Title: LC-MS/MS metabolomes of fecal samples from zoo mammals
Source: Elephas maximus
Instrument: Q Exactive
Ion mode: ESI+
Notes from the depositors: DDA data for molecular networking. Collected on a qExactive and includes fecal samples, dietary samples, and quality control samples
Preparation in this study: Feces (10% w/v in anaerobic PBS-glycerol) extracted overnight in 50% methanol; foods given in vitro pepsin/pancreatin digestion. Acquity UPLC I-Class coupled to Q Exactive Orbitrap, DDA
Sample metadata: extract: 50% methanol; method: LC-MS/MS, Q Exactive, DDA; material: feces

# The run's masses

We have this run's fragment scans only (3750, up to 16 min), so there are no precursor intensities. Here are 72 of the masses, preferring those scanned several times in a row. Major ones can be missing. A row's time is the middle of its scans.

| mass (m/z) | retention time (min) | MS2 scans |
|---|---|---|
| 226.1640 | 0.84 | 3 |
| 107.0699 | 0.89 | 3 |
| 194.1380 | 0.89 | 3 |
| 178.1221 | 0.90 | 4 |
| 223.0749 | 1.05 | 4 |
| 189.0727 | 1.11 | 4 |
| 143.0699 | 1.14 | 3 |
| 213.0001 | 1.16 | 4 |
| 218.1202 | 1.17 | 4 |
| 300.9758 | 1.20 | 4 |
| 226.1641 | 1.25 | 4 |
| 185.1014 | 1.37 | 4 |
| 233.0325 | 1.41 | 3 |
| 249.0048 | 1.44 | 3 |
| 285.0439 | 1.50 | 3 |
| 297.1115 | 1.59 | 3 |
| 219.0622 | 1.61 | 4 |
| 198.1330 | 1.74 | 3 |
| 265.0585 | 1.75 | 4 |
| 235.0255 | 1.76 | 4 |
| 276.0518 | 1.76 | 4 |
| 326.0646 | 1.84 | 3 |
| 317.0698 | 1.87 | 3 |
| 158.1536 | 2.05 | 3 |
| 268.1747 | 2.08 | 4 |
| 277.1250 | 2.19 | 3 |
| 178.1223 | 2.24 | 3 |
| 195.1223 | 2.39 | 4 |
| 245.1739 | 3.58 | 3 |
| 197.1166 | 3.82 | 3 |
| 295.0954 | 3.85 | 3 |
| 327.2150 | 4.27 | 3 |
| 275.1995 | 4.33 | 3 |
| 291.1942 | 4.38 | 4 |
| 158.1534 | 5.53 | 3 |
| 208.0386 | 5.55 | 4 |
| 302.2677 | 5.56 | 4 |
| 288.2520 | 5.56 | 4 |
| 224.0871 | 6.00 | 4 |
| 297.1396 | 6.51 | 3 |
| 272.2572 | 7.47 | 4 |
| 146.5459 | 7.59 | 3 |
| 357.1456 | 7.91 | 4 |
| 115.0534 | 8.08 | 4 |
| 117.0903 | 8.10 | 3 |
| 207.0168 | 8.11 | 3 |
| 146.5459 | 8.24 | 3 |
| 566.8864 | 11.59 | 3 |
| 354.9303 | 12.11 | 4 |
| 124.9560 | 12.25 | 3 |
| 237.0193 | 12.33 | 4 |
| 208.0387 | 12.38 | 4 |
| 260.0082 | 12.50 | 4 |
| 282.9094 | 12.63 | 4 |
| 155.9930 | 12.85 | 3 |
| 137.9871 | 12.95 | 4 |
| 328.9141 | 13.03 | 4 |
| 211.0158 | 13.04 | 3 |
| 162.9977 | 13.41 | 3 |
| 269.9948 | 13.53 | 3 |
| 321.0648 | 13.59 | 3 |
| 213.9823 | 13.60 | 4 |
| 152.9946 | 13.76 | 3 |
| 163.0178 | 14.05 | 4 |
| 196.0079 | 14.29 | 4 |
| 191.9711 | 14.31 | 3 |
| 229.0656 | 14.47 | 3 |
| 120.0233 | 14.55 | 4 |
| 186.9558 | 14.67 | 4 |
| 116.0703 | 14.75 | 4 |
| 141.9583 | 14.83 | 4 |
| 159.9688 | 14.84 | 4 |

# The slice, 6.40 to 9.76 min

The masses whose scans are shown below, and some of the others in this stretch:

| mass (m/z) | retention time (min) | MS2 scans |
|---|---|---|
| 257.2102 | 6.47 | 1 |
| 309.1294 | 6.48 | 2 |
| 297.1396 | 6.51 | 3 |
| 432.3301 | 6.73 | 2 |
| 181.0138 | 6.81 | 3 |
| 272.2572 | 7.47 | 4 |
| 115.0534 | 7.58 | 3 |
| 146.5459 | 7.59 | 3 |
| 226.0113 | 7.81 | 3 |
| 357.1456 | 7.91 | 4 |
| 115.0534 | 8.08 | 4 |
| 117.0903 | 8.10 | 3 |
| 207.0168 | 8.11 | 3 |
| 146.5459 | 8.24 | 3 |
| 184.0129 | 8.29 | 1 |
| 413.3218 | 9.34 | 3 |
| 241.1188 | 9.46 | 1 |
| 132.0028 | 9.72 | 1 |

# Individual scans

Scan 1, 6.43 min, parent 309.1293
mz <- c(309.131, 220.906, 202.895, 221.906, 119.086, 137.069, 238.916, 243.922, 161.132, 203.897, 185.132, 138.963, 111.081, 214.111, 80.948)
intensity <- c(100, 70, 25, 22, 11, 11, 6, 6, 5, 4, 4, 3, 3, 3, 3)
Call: Fragments with one fitting formula: 119.086 C9H11+.

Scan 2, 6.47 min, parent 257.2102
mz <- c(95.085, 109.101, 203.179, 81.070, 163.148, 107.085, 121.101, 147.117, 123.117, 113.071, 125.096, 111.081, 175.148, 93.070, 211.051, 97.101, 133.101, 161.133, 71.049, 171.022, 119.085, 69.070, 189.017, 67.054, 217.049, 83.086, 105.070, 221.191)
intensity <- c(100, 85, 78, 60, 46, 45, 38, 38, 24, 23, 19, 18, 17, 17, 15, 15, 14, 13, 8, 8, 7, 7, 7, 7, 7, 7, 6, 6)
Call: Composition C15H29O3+; not identified further.
Peaks: m/z 221.191 C15H25O+ (loss of 2 H2O) | m/z 203.179 C15H23+ (loss of 3 H2O) | m/z 175.148 C13H19+ | m/z 163.148 C12H19+ | m/z 161.133 C12H17+ | m/z 133.101 C10H13+ | m/z 125.096 C8H13O+ | m/z 123.117 C9H15+ | m/z 121.101 C9H13+ | m/z 119.085 C9H11+ | m/z 111.081 C7H11O+ | m/z 109.101 C8H13+ | m/z 107.085 C8H11+ | m/z 105.070 C8H9+ | m/z 97.101 C7H13+ | m/z 95.085 C7H11+ | m/z 93.070 C7H9+ | m/z 83.086 C6H11+ | m/z 81.070 C6H9+ | m/z 71.049 C4H7O+ | m/z 69.070 C5H9+ | m/z 67.054 C5H7+

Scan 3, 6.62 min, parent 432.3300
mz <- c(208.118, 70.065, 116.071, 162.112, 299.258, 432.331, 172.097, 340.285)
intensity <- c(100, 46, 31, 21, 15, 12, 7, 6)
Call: Ion formula probably C23H46NO6+.
Peaks: m/z 432.331 precursor | m/z 340.285 C20H38NO3+ (loss of C3H8O3) | m/z 299.258 C18H35O3+ | m/z 208.118 C8H18NO5+ | m/z 172.097 C8H14NO3+ | m/z 162.112 C7H16NO3+ | m/z 116.071 C5H10NO2+ | m/z 70.065 C4H8N+

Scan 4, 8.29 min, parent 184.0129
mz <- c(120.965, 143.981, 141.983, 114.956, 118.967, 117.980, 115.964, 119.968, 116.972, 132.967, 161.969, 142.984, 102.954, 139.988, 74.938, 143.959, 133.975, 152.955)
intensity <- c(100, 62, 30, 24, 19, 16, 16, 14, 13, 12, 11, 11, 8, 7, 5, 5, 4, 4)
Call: Likely inorganic or metal-containing ion.

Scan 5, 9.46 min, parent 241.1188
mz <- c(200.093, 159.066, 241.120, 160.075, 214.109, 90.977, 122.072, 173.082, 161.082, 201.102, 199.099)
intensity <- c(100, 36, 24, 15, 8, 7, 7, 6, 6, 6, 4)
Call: Ion formula probably C12H13N6+.
Peaks: m/z 241.120 precursor | m/z 214.109 C11H12N5+ (loss of HCN) | m/z 200.093 C10H10N5+ (loss of C2H3N) | m/z 173.082 C9H9N4+ (loss of C3H4N2) | m/z 161.082 C8H9N4+ (loss of C4H4N2) | m/z 160.075 C8H8N4+• | m/z 159.066 C8H7N4+ (loss of C4H6N2) | m/z 122.072 C6H8N3+

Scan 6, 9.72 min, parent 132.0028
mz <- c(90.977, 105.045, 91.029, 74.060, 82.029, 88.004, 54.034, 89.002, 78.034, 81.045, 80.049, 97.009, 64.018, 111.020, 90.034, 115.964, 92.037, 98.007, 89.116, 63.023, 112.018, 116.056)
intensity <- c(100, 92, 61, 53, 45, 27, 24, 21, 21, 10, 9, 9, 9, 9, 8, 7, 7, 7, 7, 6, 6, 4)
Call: Not annotated.

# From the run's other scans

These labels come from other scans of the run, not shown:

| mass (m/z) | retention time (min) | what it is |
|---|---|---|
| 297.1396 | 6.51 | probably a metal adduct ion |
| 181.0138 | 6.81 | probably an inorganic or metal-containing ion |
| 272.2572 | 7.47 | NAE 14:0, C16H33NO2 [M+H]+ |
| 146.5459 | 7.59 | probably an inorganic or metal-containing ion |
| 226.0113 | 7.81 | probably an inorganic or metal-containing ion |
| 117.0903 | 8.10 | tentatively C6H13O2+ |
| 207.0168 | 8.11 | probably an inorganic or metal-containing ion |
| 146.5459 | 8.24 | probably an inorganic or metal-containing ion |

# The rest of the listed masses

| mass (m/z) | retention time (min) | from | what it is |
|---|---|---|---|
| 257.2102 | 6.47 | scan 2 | C15H29O3+ |
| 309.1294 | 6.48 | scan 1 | unlabelled |
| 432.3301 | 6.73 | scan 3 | tentatively C23H46NO6+ |
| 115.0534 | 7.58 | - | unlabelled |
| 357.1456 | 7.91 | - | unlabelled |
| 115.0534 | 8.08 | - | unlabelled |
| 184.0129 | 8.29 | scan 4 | probably an inorganic or metal-containing ion |
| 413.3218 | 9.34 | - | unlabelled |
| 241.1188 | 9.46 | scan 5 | tentatively C12H13N6+ |
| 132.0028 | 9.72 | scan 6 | unlabelled |